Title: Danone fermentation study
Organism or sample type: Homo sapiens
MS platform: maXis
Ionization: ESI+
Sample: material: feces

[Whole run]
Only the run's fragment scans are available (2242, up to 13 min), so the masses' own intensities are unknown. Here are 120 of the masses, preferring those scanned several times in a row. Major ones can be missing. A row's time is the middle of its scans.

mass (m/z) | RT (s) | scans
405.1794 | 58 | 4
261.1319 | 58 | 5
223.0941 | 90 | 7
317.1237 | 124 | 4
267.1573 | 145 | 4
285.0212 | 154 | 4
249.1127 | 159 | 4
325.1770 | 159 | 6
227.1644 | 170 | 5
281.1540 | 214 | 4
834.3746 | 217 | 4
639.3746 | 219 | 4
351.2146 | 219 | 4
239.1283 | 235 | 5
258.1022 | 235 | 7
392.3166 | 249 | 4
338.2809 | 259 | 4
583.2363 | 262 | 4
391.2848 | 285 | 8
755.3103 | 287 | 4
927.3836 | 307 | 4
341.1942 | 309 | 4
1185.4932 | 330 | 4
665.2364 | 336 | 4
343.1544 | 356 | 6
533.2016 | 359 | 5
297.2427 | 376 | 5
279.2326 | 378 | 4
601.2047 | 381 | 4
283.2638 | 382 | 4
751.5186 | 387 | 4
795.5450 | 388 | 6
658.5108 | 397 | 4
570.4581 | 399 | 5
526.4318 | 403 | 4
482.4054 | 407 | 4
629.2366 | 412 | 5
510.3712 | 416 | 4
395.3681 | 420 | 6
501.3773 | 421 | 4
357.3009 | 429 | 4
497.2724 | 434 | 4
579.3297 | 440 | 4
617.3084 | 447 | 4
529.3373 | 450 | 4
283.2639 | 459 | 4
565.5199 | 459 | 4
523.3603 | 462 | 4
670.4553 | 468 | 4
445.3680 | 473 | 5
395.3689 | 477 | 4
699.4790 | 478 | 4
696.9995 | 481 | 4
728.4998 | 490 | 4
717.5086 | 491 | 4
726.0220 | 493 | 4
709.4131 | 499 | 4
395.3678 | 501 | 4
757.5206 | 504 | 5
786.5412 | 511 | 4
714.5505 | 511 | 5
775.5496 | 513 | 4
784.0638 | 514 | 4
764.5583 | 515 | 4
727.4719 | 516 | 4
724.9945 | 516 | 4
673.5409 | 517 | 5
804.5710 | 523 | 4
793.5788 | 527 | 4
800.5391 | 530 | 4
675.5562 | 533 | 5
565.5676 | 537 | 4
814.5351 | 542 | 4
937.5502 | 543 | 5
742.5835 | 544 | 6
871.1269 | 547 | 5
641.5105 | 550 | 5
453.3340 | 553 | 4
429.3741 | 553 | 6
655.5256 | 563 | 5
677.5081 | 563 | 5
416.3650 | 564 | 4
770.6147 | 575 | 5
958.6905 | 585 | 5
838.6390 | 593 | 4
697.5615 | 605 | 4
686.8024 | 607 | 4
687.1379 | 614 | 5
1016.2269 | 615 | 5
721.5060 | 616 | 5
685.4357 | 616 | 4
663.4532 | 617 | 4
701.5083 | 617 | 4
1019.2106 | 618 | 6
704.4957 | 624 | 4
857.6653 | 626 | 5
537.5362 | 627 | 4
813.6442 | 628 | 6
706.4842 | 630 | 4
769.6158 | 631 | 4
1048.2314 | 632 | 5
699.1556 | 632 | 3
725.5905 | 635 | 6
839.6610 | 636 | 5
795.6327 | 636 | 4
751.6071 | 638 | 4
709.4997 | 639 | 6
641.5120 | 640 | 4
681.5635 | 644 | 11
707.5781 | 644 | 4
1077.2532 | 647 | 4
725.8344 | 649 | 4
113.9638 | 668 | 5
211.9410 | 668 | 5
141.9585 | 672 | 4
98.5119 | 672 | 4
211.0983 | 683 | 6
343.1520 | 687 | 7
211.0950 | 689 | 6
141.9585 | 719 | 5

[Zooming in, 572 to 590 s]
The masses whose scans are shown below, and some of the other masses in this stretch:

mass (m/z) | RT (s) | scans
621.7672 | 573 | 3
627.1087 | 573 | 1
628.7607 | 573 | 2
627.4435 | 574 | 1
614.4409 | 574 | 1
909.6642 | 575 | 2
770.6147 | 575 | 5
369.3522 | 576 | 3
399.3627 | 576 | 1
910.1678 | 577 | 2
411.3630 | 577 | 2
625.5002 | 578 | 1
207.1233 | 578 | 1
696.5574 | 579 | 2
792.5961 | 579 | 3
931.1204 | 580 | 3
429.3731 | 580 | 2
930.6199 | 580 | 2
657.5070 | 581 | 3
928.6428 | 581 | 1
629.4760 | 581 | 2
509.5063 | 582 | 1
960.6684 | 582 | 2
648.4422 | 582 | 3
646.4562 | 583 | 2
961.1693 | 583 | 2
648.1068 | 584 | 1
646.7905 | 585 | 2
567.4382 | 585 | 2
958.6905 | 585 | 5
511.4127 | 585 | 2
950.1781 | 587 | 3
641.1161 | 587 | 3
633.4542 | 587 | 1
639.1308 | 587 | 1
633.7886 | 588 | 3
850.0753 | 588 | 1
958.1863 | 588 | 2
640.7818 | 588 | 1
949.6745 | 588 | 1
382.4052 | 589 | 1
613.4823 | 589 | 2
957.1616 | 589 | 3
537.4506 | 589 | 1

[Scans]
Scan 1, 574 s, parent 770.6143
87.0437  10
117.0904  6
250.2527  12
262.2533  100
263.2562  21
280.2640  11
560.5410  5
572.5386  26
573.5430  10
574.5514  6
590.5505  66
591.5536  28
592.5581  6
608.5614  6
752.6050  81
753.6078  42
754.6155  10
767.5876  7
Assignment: Lipid HexCer 38:2;O3 (C44H83NO9, [M+H]+); chains and positions are not fixed. Estimated probability 0.96.
Annotated peaks: 87.0437 C4H7O2+ | 117.0904 C6H13O2+ | 250.2527 C17H32N+ | 262.2533 C18H32N+ | 280.2640 C18H34NO+ | 560.5410 C37H70NO2+ | 572.5386 C38H70NO2+ | 590.5505 C38H72NO3+ | 608.5614 C38H74NO4+ | 752.6050 C44H82NO8+ (H2O lost) | 753.6078 C44H83NO8+•

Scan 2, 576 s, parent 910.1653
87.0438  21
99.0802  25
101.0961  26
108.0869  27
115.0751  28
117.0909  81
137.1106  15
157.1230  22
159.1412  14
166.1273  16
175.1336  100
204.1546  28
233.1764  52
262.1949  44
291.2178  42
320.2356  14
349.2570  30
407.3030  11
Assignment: Low-mass fragments fit 157.1230 C9H17O2+, 87.0438 C4H7O2+. No confident formula. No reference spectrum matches.

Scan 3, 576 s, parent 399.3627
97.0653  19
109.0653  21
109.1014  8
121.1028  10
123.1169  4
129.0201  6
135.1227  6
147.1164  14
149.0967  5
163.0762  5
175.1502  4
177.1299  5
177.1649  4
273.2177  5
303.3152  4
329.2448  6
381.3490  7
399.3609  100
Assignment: Best ion formula, uncertain: C28H47O+.

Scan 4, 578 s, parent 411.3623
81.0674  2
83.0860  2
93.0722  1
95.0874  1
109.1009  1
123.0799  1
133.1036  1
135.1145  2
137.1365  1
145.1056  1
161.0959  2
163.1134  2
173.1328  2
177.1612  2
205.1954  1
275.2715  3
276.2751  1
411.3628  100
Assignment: Likely formula C29H46O ([M+H]+, ion C29H47O+).

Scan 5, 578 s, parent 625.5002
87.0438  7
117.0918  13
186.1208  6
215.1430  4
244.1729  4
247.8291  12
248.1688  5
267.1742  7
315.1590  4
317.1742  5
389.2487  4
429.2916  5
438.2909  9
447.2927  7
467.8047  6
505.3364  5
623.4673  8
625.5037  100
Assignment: Low-mass fragments fit 117.0918 C6H13O2+, 87.0438 C4H7O2+. No confident formula. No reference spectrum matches.

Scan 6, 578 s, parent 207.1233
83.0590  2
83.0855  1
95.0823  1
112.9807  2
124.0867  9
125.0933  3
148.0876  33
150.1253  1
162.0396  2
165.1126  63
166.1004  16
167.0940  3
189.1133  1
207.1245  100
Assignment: Composition C10H15N4O+; not identified further. A better scan would help confirm this.

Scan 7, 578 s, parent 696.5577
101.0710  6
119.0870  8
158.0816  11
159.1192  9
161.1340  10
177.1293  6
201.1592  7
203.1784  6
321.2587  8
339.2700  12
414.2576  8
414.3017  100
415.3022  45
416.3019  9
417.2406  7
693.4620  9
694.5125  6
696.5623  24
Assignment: Best ion formula, uncertain: C44H74NO5+. Estimated probability 0.88. Class: Steroids and steroid derivatives.
Annotated peaks: 158.0816 C7H12NO3+ | 321.2587 C24H33+ | 339.2700 C24H35O+ | 414.3017 C26H40NO3+ | 696.5623 precursor

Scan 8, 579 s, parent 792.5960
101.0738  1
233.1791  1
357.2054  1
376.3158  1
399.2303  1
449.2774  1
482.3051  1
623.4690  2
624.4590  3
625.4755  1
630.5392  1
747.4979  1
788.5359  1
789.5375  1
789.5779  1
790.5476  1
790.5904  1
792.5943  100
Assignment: Appears at about the same time as scan 1, and the two masses fit one molecule, C44H83NO9, as [M+H]+ there and [M+Na]+ here. A weak lead: HexCer 38:2;O3, C44H83NO9, [M+Na]+.

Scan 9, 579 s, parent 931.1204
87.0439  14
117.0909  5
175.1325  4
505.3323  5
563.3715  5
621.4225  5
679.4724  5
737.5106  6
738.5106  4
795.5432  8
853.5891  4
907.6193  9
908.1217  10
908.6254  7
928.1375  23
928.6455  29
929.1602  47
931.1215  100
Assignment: Low-mass fragments fit 87.0439 C4H7O2+. No confident formula. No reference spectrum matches.

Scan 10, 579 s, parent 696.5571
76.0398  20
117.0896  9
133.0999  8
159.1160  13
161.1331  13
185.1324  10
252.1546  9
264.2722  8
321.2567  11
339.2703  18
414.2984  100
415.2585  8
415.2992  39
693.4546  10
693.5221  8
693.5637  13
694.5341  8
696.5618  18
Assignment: Best ion formula, uncertain: C44H74NO5+. Estimated probability 0.86.
Annotated peaks: 76.0398 C2H6NO2+ | 159.1160 C12H15+ | 161.1331 C12H17+ | 185.1324 C14H17+ | 321.2567 C24H33+ | 339.2703 C24H35O+ | 414.2984 C26H40NO3+ | 696.5618 precursor

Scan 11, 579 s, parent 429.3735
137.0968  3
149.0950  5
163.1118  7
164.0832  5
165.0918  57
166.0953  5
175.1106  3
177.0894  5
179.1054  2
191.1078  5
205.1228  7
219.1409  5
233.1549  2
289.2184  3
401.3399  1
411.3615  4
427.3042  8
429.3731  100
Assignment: Likely formula C29H48O2 ([M+H]+, ion C29H49O2+). Estimated probability 0.72. Class: Prenol lipids.
Annotated peaks: 137.0968 C9H13O+ | 163.1118 C11H15O+ | 165.0918 C10H13O2+ | 191.1078 C12H15O2+ | 205.1228 C13H17O2+ | 411.3615 C29H47O+ (H2O lost) | 429.3731 precursor

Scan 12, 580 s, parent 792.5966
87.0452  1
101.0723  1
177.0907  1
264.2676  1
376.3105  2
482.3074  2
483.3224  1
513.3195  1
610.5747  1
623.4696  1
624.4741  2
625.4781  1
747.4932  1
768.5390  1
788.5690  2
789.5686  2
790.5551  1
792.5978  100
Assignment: Comes out with scan 1, and together they fit one molecule, C44H83NO9, as [M+H]+ there and [M+Na]+ here. So this ion is probably C44H83NNaO9+.

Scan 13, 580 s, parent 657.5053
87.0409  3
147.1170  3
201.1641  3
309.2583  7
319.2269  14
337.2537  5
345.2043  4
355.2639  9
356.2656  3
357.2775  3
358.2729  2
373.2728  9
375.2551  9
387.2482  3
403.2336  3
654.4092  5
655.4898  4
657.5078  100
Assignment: Low-mass fragments fit 147.1170 C11H15+. No confident formula. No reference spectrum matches.

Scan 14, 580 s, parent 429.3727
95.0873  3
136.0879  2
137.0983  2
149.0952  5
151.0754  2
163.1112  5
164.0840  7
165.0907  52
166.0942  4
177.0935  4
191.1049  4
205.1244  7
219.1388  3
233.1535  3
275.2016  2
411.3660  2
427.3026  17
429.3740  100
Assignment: Composition C29H49O2+; not identified further. A better scan would help confirm this. Estimated probability 0.97.
Annotated peaks: 149.0952 C10H13O+ | 163.1112 C11H15O+ | 164.0840 C10H12O2+• | 165.0907 C10H13O2+ | 219.1388 C14H19O2+ | 233.1535 C15H21O2+ | 275.2016 C18H27O2+ | 429.3740 precursor

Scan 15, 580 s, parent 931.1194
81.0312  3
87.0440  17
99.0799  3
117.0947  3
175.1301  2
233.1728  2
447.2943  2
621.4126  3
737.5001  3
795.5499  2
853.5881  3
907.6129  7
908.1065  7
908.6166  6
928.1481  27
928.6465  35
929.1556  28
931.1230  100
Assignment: Low-mass fragments fit 87.0440 C4H7O2+. No confident formula. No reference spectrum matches.

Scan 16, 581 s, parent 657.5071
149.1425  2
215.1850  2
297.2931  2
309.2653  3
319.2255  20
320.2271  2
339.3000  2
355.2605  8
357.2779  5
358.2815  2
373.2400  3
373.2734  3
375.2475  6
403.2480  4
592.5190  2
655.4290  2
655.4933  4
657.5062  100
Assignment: Best ion formula, uncertain: C39H70NaO6+. Estimated probability 0.63.
Annotated peaks: 355.2605 C22H36NaO2+ | 403.2480 C22H36NaO5+ | 657.5062 precursor

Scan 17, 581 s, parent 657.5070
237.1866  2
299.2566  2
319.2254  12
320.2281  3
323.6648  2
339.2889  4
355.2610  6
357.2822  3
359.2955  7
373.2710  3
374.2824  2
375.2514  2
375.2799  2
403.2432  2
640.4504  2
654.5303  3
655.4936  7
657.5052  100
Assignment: Best ion formula, uncertain: C39H70NaO6+.

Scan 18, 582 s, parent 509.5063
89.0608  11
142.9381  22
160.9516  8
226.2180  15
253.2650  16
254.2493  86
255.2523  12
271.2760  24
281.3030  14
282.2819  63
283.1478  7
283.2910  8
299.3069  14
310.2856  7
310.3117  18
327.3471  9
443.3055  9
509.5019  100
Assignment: Tentatively N-[2-(tetradecanoylamino)ethyl]hexadecanamide, CCCCCCCCCCCCCCCC(=O)NCCNC(=O)CCCCCCCCCCCCC or a related isomer (C32H64N2O2, [M+H]+). A better scan would help confirm this. Estimated probability 0.51.
Annotated peaks: 253.2650 C16H33N2+ | 254.2493 C16H32NO+ | 271.2760 C16H35N2O+ | 299.3069 C18H39N2O+ | 310.3117 C20H40NO+ | 509.5019 precursor

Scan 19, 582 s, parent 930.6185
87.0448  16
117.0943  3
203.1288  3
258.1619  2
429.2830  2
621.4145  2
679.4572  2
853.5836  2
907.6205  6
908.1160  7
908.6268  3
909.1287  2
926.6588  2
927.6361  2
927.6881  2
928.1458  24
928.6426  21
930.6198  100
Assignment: Low-mass fragments fit 87.0448 C4H7O2+. No confident formula. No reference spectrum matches.

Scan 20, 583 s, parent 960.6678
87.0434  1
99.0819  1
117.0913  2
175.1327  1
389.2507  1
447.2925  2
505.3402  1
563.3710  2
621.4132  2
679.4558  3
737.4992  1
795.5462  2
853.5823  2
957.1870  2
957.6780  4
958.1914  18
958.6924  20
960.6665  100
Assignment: Low-mass fragments fit 117.0913 C6H13O2+, 87.0434 C4H7O2+. No confident formula. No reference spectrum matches.

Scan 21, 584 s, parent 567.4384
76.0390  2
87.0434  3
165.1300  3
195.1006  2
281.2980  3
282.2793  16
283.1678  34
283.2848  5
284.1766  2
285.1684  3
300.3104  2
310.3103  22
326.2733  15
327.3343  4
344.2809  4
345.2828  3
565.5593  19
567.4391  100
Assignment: Low-mass fragments fit 87.0434 C4H7O2+, 76.0390 C2H6NO2+. No confident formula. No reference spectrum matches.

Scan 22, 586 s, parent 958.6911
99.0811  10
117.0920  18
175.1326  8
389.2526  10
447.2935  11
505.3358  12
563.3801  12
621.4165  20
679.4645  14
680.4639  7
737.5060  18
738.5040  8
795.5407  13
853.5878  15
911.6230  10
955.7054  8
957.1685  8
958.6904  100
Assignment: Low-mass fragments fit 99.0811 C6H11O+. No confident formula. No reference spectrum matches.

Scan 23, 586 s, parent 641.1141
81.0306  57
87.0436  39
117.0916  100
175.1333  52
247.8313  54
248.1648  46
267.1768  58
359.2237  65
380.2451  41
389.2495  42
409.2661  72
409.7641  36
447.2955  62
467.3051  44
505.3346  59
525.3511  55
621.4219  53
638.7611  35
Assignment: Best ion formula, uncertain: C30H25O16+. A better scan would help confirm this. Some main peaks are unassigned, so the spectrum may be mixed.

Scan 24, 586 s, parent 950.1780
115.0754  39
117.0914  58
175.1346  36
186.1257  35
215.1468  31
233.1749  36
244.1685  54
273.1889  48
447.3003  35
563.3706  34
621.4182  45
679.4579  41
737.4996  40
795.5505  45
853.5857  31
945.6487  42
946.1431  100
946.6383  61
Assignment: Low-mass fragments fit 117.0914 C6H13O2+. No confident formula. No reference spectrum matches.

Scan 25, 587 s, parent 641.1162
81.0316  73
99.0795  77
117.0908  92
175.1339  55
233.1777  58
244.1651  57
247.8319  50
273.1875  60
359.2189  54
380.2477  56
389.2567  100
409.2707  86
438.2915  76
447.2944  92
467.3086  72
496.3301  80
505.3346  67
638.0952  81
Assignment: Best ion formula, uncertain: C30H25O16+. A better scan would help confirm this. Some main peaks are unassigned, so the spectrum may be mixed.

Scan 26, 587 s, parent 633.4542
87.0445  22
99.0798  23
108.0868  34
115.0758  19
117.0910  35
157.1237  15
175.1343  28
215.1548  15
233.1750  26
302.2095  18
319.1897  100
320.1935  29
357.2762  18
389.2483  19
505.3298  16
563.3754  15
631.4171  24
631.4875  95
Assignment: Low-mass fragments fit 115.0758 C6H11O2+, 87.0445 C4H7O2+. No confident formula. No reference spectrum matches.

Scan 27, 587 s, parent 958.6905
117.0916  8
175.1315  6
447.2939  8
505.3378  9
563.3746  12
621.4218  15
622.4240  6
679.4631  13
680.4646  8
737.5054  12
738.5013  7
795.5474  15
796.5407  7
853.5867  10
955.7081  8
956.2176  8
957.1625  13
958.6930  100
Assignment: Low-mass fragments fit 117.0916 C6H13O2+. No confident formula. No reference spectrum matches.

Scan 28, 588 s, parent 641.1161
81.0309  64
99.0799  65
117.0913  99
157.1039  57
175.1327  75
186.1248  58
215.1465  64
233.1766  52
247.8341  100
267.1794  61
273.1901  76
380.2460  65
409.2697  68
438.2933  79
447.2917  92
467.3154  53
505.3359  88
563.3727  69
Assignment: Best ion formula, uncertain: C30H25O16+. A better scan would help confirm this. Some main peaks are unassigned, so the spectrum may be mixed.

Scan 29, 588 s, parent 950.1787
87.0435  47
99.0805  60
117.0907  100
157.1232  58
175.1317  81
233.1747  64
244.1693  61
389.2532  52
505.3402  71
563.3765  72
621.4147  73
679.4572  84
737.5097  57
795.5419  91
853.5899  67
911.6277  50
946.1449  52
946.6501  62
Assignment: Low-mass fragments fit 157.1232 C9H17O2+, 99.0805 C6H11O+, 87.0435 C4H7O2+. No confident formula. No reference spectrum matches.

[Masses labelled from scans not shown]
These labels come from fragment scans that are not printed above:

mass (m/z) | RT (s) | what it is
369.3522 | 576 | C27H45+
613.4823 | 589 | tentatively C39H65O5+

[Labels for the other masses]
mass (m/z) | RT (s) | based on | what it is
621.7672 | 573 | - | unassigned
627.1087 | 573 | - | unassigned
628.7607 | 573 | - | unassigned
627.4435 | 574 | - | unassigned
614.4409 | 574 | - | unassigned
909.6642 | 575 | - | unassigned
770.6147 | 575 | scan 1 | HexCer 38:2;O3, C44H83NO9 [M+H]+
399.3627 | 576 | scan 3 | tentatively C28H47O+
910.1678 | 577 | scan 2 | unassigned
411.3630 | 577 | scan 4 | probably C29H46O [M+H]+
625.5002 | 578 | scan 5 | unassigned
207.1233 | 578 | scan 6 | probably C10H15N4O+
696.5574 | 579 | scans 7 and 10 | tentatively C44H74NO5+
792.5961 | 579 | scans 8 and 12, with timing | probably [M+Na]+ of the molecule that gives 770.6147 (HexCer 38:2;O3)
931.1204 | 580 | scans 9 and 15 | unassigned
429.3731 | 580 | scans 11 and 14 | probably C29H48O2 [M+H]+
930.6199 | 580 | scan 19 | unassigned
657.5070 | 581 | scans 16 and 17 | tentatively C39H70NaO6+
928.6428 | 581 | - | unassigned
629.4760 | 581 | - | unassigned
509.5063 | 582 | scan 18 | tentatively N-[2-(tetradecanoylamino)ethyl]hexadecanamide or an isomer, C32H64N2O2 [M+H]+, usually a lab contaminant
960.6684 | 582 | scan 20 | unassigned
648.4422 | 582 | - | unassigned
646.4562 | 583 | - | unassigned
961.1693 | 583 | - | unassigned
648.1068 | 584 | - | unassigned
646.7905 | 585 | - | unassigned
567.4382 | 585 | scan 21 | unassigned
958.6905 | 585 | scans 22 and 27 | unassigned
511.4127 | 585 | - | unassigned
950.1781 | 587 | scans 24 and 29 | unassigned
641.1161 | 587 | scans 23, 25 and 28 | tentatively C30H25O16+ (the spectrum may be mixed)
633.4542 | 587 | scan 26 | unassigned
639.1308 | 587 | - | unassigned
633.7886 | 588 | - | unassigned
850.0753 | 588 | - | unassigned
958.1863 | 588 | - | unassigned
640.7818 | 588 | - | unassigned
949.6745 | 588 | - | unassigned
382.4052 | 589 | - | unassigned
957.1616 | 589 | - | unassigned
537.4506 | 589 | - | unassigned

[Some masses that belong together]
- At 575 s, 2 masses probably come from one molecule, HexCer 38:2;O3 (C44H83NO9): 770.6147 [M+H]+ and 792.5961 [M+Na]+.